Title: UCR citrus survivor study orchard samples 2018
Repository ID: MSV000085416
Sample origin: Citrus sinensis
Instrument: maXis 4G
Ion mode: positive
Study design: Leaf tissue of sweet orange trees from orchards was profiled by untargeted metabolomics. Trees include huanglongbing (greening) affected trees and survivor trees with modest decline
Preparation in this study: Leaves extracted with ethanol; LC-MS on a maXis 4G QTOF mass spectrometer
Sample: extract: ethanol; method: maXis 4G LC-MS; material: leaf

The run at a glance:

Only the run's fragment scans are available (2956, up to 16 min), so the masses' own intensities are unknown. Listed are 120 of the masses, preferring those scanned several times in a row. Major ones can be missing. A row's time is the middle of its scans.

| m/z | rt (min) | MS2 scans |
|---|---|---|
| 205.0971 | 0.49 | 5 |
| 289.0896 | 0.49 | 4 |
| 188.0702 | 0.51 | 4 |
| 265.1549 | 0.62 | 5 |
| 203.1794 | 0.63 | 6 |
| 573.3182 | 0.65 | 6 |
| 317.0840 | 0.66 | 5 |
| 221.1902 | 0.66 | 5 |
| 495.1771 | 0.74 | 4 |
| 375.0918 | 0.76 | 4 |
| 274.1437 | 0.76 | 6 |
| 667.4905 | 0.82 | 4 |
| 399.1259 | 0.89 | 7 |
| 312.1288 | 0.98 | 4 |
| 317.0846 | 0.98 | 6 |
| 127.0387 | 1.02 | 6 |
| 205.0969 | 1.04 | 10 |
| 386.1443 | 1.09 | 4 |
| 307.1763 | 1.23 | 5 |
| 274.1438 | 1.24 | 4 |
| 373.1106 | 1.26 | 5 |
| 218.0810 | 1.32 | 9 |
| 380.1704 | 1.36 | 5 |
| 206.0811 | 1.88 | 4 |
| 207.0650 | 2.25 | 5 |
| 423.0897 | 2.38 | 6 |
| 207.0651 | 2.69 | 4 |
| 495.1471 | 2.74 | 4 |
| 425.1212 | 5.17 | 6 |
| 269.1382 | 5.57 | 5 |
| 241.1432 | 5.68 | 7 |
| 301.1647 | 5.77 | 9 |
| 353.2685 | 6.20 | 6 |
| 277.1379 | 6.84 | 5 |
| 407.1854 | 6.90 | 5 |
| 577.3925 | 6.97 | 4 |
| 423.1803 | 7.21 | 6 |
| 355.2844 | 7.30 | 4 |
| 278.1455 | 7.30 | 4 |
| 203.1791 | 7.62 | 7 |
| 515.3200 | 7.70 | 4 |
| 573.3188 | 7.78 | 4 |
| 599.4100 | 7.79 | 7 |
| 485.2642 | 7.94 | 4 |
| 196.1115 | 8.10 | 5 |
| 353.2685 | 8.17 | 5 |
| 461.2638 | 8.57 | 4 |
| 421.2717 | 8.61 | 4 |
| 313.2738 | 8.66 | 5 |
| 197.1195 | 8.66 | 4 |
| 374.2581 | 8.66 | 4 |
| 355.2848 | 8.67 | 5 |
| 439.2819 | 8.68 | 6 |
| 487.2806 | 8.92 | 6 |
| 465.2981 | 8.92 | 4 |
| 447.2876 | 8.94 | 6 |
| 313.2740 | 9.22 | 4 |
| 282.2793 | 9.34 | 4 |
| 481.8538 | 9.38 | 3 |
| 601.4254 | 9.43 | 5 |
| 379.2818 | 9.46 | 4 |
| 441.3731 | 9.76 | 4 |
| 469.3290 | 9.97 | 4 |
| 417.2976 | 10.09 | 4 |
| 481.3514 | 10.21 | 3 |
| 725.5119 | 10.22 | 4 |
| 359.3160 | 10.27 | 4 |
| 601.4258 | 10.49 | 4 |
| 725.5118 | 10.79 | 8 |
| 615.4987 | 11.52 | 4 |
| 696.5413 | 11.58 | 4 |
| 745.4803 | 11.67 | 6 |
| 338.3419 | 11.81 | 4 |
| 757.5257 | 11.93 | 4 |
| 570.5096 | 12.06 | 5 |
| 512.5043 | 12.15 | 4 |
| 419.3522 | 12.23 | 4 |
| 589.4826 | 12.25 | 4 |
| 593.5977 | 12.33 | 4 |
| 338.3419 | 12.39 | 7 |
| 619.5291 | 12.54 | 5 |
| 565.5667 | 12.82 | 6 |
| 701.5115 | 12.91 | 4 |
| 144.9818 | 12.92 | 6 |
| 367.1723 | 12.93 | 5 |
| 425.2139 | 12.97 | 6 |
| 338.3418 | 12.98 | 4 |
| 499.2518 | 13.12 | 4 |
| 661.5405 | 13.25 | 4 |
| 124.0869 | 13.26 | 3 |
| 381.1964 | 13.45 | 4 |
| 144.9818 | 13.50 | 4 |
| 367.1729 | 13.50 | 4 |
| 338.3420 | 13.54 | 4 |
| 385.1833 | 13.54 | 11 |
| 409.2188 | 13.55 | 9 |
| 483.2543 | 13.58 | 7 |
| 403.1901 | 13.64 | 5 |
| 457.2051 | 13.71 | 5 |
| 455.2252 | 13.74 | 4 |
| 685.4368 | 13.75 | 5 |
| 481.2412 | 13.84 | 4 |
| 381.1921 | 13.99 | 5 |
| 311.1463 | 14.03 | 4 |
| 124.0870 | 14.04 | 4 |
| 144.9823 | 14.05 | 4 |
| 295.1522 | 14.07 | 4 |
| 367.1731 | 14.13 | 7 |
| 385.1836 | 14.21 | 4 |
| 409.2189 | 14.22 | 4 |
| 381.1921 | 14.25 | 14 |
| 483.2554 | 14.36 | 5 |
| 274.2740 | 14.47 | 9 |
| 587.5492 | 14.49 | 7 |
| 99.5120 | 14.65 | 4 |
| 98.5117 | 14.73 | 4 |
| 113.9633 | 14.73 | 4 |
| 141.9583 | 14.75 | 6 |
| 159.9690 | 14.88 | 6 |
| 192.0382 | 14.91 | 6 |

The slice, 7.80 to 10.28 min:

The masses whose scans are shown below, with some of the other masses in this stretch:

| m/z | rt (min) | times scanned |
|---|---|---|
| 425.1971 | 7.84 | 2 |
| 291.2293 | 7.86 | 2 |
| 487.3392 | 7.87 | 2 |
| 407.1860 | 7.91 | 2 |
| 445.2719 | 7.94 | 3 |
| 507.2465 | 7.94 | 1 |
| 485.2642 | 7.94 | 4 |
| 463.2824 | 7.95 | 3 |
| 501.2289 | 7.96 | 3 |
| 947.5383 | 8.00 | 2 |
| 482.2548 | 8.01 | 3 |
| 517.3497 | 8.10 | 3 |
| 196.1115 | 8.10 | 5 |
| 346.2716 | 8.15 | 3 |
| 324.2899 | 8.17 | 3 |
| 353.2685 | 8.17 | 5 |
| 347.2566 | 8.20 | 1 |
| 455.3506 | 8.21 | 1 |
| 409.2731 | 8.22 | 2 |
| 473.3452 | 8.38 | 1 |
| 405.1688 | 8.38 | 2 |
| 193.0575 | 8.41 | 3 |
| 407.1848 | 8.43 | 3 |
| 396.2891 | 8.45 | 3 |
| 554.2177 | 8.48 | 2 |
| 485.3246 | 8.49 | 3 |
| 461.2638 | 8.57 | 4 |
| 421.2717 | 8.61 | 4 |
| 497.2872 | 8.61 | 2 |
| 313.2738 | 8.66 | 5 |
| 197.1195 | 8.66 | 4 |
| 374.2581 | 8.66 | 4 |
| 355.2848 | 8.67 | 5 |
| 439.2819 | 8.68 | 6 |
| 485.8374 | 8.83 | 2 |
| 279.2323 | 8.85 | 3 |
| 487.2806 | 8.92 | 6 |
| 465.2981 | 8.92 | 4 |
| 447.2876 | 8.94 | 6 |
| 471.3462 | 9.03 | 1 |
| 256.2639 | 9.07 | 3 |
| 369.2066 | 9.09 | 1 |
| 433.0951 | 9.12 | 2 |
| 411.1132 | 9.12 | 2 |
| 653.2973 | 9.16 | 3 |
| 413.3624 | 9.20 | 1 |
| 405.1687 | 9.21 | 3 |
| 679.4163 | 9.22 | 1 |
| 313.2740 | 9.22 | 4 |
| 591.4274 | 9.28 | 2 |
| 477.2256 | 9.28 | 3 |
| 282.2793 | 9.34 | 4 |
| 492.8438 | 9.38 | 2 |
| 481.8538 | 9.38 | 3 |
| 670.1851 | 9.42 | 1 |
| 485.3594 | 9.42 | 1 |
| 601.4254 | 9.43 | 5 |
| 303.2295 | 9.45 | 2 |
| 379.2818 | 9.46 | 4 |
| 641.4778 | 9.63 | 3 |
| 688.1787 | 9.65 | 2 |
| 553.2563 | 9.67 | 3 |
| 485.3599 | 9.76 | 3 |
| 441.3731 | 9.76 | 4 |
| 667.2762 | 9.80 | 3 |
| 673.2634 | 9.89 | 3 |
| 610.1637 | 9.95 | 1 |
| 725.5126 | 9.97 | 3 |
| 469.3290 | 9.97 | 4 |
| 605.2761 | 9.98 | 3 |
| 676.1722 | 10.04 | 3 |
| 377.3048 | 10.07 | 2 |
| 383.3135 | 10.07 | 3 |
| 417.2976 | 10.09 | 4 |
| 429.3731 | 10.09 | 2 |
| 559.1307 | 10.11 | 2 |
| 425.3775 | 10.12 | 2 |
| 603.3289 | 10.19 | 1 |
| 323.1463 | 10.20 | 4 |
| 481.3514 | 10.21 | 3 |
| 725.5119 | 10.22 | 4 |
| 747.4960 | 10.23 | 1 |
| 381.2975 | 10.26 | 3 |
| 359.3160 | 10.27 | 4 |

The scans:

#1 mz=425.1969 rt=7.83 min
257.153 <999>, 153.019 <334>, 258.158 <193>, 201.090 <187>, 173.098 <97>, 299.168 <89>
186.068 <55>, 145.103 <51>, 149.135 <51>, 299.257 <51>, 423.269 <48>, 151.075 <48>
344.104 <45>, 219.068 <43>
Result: Best ion formula, uncertain: C25H29O6+.
Annotated peaks:
257.153: C17H21O2+
201.090: C13H13O2+
153.019: C7H5O4+
151.075: C9H11O2+

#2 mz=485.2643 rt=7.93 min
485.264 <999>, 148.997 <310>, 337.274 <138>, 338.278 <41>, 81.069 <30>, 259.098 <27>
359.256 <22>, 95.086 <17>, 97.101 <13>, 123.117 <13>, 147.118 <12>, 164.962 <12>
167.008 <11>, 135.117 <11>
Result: [M+Na]+ of C23H43O7P; a weak lead is CCCCCC=CCC=CCCCCCCCC(=O)OCC(O)COP(=O)(O)OCC or something close to it.
Ranked candidates for C23H43O7P [M+Na]+:
CCCCCC=CCC=CCCCCCCCC(=O)OCC(O)COP(=O)(O)OCC (35%)
CCCCCC=CCC=CCCCCCCCC(=O)OCC(O)COP(=O)(OC)OC (in silico) (7%)
other (58%)
Annotated peaks:
485.264: precursor
359.256: C21H36NaO3+
337.274: C21H37O3+
148.997: C2H7NaO4P+
123.117: C9H15+
97.101: C7H13+
95.086: C7H11+
81.069: C6H9+

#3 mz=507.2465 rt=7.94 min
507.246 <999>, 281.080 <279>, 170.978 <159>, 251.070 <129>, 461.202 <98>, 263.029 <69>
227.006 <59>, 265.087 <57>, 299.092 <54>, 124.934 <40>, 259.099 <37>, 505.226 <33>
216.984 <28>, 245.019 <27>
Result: Comes out with scan 2, and together they fit one molecule, C23H43O7P, as [M+Na]+ there and [M+2Na-H]+ here. Without that clue: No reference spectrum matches. No formula scored well. Mass differences fit C2H6O to 461.202.

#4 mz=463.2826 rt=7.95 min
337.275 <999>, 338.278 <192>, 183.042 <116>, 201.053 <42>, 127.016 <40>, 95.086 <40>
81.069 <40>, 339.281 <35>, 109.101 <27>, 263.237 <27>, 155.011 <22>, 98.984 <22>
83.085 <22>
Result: Appears at about the same time as scan 2, and together they fit one molecule, C23H43O7P, as [M+Na]+ there and [M+H]+ here. [M+H]+ of C23H43O7P; a weak lead is CCCCCC=CCC=CCCCCCCCC(=O)OCC(O)COP(=O)(O)OCC or something close to it.
Ranked candidates for C23H43O7P [M+H]+:
CCCCCC=CCC=CCCCCCCCC(=O)OCC(O)COP(=O)(O)OCC (41%)
CCCCCC=CCC=CCCCCCCCC(=O)OC(CO)COP(=O)(O)OCC (in silico) (5%)
other (54%)
Annotated peaks:
337.275: C21H37O3+
201.053: C12H9O3+
183.042: C5H12O5P+
127.016: C2H8O4P+

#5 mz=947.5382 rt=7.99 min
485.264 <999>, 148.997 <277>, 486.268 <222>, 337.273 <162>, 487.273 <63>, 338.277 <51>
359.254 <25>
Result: Elutes with scan 2, and the two masses fit one molecule, C23H43O7P, as [M+Na]+ there and [2M+Na]+ here. The ion is then C46H86NaO14P2+.
Annotated peaks:
337.273: C21H37O3+
148.997: C2H7NaO4P+

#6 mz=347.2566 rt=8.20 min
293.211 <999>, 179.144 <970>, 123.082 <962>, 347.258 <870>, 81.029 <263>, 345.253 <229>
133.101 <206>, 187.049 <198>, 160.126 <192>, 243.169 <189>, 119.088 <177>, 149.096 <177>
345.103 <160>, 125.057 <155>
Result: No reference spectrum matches. No formula scored well. By mass alone: 149.096 C10H13O+, 133.101 C10H13+.

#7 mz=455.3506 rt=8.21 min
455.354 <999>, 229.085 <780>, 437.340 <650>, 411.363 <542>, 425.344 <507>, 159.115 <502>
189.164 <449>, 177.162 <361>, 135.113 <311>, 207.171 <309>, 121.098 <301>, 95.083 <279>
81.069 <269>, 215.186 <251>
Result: Ion formula C30H47O3+; adduct and structure open.

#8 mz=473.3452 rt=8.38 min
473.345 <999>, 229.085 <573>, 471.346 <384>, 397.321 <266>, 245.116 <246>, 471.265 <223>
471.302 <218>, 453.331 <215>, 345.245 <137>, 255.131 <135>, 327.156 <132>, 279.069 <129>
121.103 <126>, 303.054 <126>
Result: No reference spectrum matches. No formula scored well.

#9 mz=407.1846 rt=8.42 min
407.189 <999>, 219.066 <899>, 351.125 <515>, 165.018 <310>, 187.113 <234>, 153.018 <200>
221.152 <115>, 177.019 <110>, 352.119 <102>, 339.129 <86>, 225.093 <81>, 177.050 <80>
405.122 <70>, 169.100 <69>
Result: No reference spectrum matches. No formula scored well. By mass alone: 169.100 C13H13+.

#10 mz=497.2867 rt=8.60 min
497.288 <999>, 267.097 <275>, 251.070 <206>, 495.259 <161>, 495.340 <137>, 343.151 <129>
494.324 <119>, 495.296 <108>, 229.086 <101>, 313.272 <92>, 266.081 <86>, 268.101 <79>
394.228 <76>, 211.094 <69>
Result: Best ion formula, uncertain: C28H42NaO6+.

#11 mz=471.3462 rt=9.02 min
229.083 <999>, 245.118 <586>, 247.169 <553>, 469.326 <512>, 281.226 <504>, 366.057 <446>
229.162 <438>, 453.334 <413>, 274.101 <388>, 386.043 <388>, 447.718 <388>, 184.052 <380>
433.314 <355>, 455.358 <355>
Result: Ion formula C30H47O4+; adduct and structure open. Much of the strong signal is not assigned to this ion.

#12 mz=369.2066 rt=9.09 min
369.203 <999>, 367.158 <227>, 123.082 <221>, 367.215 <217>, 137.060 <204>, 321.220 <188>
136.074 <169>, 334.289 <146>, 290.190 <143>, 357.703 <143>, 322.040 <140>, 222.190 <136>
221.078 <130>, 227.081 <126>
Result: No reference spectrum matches. No formula scored well.

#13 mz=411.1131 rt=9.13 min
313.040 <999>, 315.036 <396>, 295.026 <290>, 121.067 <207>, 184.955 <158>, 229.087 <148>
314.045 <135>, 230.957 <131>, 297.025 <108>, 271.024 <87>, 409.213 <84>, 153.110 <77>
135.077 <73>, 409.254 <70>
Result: Tentatively spirodiclofen, CCC(C)(C)C(=O)OC1=C(c2ccc(Cl)cc2Cl)C(=O)OC12CCCCC2 (C21H24Cl2O4, [M+H]+).
Ranked candidates for C21H24Cl2O4 [M+H]+:
spirodiclofen, CCC(C)(C)C(=O)OC1=C(c2ccc(Cl)cc2Cl)C(=O)OC12CCCCC2 (61%)
CCC(C)(C)C(=O)OC1=C(c2ccc(Cl)cc2Cl)C(=O)C2(CCCCC2)O1 (9%)
CC(C)(C)CC(=O)OC1=C(c2ccc(Cl)cc2Cl)C(=O)OC12CCCCC2 (9%)
CCC(C)(C)C(=O)OC1=C(c2cc(Cl)cc(Cl)c2)C(=O)OC12CCCCC2 (4%)
other (17%)
Annotated peaks:
313.040: C15H15Cl2O3+ (loss of C6H10O)
229.087: C14H13O3+
184.955: C8H3Cl2O+

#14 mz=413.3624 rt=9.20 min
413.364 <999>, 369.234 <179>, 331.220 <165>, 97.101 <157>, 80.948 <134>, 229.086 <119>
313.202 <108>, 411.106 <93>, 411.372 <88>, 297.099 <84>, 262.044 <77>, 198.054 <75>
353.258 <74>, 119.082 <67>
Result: Best ion formula, uncertain: C25H49O4+. A better scan would help confirm this.

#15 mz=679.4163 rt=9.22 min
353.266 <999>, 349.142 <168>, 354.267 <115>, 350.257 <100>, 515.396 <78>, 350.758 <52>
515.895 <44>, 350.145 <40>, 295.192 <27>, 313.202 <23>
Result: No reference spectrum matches. Candidate ion formulas, none certain: C36H59N2O10+ 0.09.

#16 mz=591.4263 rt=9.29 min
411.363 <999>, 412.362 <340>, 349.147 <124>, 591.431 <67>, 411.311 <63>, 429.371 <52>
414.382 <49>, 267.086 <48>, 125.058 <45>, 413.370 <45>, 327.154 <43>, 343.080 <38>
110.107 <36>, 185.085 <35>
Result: Ion C35H59O7+, likely [M+H]+ of C35H58O7; structure open.
Annotated peaks:
591.431: precursor
429.371: C29H49O2+
411.363: C29H47O+
411.311: C24H43O5+
267.086: C13H15O6+

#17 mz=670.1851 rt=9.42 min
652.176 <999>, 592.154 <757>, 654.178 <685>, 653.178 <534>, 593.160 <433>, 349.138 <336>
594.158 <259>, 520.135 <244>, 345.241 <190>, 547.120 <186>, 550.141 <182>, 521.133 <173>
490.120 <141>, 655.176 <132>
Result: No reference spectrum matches. No formula scored well. Mass differences fit H2O to 652.176, C6H12O6 to 490.120.

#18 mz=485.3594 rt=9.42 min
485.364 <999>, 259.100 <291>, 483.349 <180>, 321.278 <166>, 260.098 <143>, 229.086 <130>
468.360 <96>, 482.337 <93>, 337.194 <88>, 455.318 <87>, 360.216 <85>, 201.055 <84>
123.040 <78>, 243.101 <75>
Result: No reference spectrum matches. No formula scored well.

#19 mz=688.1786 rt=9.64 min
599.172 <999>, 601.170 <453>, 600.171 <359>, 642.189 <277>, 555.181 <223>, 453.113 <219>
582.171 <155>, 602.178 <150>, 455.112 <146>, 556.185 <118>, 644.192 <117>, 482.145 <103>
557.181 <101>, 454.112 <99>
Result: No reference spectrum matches. No formula scored well. Mass differences fit C3H2O3 to 602.178.

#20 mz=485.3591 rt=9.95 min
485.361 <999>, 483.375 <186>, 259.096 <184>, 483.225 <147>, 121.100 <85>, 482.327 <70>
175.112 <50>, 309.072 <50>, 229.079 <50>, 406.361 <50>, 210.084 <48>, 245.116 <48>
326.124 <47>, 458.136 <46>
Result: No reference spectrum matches. No formula scored well.

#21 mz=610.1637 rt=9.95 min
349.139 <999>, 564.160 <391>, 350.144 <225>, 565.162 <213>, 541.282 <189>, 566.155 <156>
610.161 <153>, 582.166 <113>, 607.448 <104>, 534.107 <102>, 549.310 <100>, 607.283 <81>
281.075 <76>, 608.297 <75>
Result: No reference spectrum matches. No formula scored well. Mass differences fit CO to 582.166, CH2O2 to 564.160.

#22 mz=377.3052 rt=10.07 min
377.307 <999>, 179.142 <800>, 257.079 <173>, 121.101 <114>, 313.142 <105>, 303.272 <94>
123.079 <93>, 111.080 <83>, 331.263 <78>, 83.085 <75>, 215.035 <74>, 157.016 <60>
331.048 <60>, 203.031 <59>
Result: Best ion formula, uncertain: C24H41O3+.
Ranked candidates for C24H40O3 [M+H]+:
CP 55, CCCCCCC(C)(C)c1ccc(C2CC(O)CCC2CCCO)c(O)c1 (9%)
CCCCCc1oc(CCCCCCCCC=CC(=O)OCC)c(C)c1C (6%)
CCCCCCC(C)(C)c1cccc(O)c1C1CC(O)CCC1CCCO (3%)
other (82%)
Annotated peaks:
377.307: precursor
331.263: C22H35O2+ (loss of C2H6O)
179.142: C12H19O+
121.101: C9H13+
111.080: C7H11O+
83.085: C6H11+

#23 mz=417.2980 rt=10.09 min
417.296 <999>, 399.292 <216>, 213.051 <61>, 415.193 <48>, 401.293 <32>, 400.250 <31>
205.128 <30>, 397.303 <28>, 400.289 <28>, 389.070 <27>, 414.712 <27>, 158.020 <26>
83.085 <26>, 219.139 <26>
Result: Best ion formula, uncertain: C24H42NaO4+. A better scan would help confirm this.

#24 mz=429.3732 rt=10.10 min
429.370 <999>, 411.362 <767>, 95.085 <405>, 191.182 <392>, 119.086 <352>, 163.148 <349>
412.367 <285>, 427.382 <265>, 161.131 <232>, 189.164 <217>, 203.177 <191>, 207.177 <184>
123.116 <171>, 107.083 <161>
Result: Ion formula C29H49O2+; adduct and structure open.

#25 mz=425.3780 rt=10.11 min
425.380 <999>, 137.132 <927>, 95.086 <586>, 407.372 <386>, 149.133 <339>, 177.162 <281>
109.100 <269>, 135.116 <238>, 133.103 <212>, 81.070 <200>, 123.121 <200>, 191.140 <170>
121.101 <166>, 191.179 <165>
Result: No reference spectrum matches. No formula scored well. By mass alone: 149.133 C11H17+, 137.132 C10H17+, 135.116 C10H15+, 121.101 C9H13+, 81.070 C6H9+.

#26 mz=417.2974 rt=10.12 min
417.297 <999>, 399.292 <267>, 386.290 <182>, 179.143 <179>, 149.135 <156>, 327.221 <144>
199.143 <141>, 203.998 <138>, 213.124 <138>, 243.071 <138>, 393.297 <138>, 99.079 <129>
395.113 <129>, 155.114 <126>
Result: Best ion formula, uncertain: C24H42NaO4+. A better scan would help confirm this.

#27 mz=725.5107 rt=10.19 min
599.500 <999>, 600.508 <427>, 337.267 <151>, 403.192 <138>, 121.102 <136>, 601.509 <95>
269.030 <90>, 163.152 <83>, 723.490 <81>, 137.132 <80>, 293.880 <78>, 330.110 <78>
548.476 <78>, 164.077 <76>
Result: Likely CCCCCC=CCC=CCCCCCCCC(=O)OCC(COP(=O)(O)OCC)OC(=O)CCCCCCCC=CCC=CCCCCC or a close isomer (C41H73O8P, [M+H]+).
Ranked candidates for C41H73O8P [M+H]+:
CCCCCC=CCC=CCCCCCCCC(=O)OCC(COP(=O)(O)OCC)OC(=O)CCCCCCCC=CCC=CCCCCC (20%)
CCC=CCC=CCC=CCCCCCCCCCC(=O)OC(COC(=O)CCCCCCCC=CCCCCCC)COP(=O)(O)OCC (11%)
CCCCC=CCCCCCCCC(=O)OCC(COP(=O)(O)OCC)OC(=O)CCCCCCCCC=CCC=CCC=CCCCCC (7%)
CCCC=CCC=CCCCCCCCC(=O)OCC(COP(=O)(O)OCC)OC(=O)CCCCCCCCCC=CCC=CCCCCC (4%)
CCCCC=CCC=CCCCCCCCC(=O)OCC(COP(=O)(O)OCC)OC(=O)CCCCCCCC=CCC=CCCCCCC (4%)
other (54%)
Annotated peaks:
600.508: C39H68O4+•
599.500: C39H67O4+
137.132: C10H17+

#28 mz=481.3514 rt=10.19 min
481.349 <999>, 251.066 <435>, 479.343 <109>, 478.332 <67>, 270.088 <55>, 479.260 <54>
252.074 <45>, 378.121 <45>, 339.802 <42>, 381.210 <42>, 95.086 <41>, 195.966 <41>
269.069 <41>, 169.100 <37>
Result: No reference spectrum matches. No formula scored well. By mass alone: 95.086 C7H11+.

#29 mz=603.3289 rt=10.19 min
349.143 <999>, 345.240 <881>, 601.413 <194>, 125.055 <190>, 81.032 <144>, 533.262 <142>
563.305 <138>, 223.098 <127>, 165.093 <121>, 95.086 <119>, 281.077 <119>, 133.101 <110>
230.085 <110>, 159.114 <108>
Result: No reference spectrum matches. No formula scored well. By mass alone: 133.101 C10H13+, 95.086 C7H11+.

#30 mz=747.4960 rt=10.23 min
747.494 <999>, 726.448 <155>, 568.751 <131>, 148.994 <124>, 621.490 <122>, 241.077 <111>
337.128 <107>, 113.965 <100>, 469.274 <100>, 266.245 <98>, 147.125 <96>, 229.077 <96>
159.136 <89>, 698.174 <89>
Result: Elutes with scan 27, and together they fit one molecule, C41H73O8P, as [M+H]+ there and [M+Na]+ here. So this ion is probably C41H73NaO8P+.

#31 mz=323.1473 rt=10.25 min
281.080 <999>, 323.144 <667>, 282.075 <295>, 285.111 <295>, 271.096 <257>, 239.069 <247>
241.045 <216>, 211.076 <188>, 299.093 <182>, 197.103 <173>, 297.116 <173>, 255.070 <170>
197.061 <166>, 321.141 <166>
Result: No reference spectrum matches. No formula scored well.

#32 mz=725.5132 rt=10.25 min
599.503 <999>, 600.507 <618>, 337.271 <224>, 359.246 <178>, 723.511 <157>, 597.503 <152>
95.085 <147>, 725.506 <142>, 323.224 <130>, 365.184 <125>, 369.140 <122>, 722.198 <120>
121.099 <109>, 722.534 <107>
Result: Ion C41H74O8P+, likely [M+H]+ of C41H73O8P; structure open.

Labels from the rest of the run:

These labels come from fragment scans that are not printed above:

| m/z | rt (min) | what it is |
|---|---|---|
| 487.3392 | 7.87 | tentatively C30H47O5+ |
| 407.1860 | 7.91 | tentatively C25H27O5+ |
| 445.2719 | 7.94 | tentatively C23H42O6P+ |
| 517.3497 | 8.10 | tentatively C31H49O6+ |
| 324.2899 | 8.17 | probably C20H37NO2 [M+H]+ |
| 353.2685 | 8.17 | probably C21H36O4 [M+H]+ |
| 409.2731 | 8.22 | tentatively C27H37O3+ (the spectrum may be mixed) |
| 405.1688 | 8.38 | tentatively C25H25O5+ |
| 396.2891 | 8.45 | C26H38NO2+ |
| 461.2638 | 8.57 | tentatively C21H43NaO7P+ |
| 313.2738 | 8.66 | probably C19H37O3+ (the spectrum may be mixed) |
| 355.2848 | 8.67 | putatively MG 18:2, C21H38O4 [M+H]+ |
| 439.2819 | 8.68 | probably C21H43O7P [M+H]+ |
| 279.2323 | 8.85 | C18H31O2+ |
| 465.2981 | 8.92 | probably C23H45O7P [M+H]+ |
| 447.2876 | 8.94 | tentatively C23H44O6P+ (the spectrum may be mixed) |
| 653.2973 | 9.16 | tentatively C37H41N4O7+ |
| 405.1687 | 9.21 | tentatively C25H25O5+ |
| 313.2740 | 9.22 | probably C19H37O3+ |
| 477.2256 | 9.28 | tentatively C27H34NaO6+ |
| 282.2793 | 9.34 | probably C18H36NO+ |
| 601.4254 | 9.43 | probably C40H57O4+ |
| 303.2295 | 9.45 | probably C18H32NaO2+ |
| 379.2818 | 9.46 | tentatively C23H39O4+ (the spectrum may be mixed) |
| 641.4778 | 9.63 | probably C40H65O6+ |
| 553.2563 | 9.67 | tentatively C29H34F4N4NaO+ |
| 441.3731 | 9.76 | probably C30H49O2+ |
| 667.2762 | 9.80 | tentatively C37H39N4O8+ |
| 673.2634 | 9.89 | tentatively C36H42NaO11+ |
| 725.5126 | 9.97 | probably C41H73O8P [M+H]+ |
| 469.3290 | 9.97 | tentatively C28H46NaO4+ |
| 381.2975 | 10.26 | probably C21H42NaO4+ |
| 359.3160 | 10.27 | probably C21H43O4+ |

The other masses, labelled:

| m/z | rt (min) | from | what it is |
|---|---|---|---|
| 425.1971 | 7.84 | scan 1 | tentatively C25H29O6+ |
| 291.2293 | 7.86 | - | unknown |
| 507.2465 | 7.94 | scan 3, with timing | probably [M+2Na-H]+ of the molecule that gives 463.2824 (tentatively CCCCCC=CCC=CCCCCCCCC(=O)OCC(O)COP(=O)(O)OCC or an isomer) |
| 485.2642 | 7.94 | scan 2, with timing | probably [M+Na]+ of the molecule that gives 463.2824 (tentatively CCCCCC=CCC=CCCCCCCCC(=O)OCC(O)COP(=O)(O)OCC or an isomer) |
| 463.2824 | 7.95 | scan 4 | tentatively CCCCCC=CCC=CCCCCCCCC(=O)OCC(O)COP(=O)(O)OCC or an isomer, C23H43O7P [M+H]+ |
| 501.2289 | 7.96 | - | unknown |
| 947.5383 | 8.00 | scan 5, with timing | probably [2M+Na]+ of the molecule that gives 463.2824 (tentatively CCCCCC=CCC=CCCCCCCCC(=O)OCC(O)COP(=O)(O)OCC or an isomer) |
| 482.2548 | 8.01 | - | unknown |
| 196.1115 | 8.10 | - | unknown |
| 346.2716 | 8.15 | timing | probably [M+Na]+ of the molecule that gives 324.2899 (C20H37NO2) |
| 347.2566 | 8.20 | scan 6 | unknown |
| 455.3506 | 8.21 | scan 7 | probably C30H47O3+ |
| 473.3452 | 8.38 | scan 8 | unknown |
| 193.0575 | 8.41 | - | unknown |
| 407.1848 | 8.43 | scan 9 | unknown |
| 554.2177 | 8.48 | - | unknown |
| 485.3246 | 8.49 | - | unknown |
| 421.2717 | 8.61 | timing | probably [M+H-H2O]+ of the molecule that gives 439.2819 (C21H43O7P) |
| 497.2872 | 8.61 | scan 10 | tentatively C28H42NaO6+ |
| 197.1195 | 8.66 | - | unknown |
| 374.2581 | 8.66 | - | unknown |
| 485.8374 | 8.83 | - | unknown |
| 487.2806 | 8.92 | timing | probably [M+Na]+ of the molecule that gives 465.2981 (C23H45O7P) |
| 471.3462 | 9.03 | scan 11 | probably C30H47O4+ (the spectrum may be mixed) |
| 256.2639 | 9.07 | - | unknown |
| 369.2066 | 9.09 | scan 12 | unknown |
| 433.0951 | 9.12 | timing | probably [M+Na]+ of the molecule that gives 411.1132 (tentatively spirodiclofen) |
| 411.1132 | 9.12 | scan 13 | tentatively spirodiclofen, C21H24Cl2O4 [M+H]+ |
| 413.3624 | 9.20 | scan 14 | tentatively C25H49O4+ |
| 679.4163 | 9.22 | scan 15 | unknown |
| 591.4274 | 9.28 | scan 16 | probably C35H58O7 [M+H]+ |
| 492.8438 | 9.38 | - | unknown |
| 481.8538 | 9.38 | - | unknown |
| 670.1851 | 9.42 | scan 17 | unknown |
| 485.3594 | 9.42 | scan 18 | unknown |
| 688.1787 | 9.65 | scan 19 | unknown |
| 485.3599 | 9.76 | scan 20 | unknown |
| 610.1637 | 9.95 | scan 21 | unknown |
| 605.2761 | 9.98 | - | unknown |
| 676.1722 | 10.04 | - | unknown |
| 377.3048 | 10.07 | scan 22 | tentatively C24H41O3+ |
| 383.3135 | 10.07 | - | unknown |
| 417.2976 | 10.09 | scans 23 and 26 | tentatively C24H42NaO4+ |
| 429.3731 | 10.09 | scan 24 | probably C29H49O2+ |
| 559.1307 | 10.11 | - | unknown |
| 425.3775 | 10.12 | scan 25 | unknown |
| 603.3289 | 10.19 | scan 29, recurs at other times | unknown (perhaps background, or a peak's tail) |
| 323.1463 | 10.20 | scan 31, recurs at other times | unknown (perhaps background, or a peak's tail) |
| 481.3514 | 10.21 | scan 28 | unknown |
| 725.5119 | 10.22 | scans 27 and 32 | likely CCCCCC=CCC=CCCCCCCCC(=O)OCC(COP(=O)(O)OCC)OC(=O)CCCCCCCC=CCC=CCCCCC or an isomer, C41H73O8P [M+H]+ |
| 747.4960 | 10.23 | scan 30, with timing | probably [M+Na]+ of the molecule that gives 725.5119 (C41H73O8P) |

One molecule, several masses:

- At 7.95 min, 4 masses probably come from one molecule, tentatively CCCCCC=CCC=CCCCCCCCC(=O)OCC(O)COP(=O)(O)OCC or an isomer (C23H43O7P): 463.2824 [M+H]+, 485.2642 [M+Na]+, 507.2465 [M+2Na-H]+ and 947.5383 [2M+Na]+.
- At 8.17 min, 2 masses probably come from one molecule, C20H37NO2: 324.2899 [M+H]+ and 346.2716 [M+Na]+.
- At 8.68 min, 2 masses probably come from one molecule, C21H43O7P: 439.2819 [M+H]+ and 421.2717 [M+H-H2O]+.
- At 8.92 min, 2 masses probably come from one molecule, C23H45O7P: 465.2981 [M+H]+ and 487.2806 [M+Na]+.
- At 9.12 min, 2 masses probably come from one molecule, tentatively spirodiclofen (C21H24Cl2O4): 411.1132 [M+H]+ and 433.0951 [M+Na]+.
- At 10.22 min, 2 masses probably come from one molecule, likely CCCCCC=CCC=CCCCCCCCC(=O)OCC(COP(=O)(O)OCC)OC(=O)CCCCCCCC=CCC=CCCCCC or an isomer (C41H73O8P): 725.5119 [M+H]+ and 747.4960 [M+Na]+.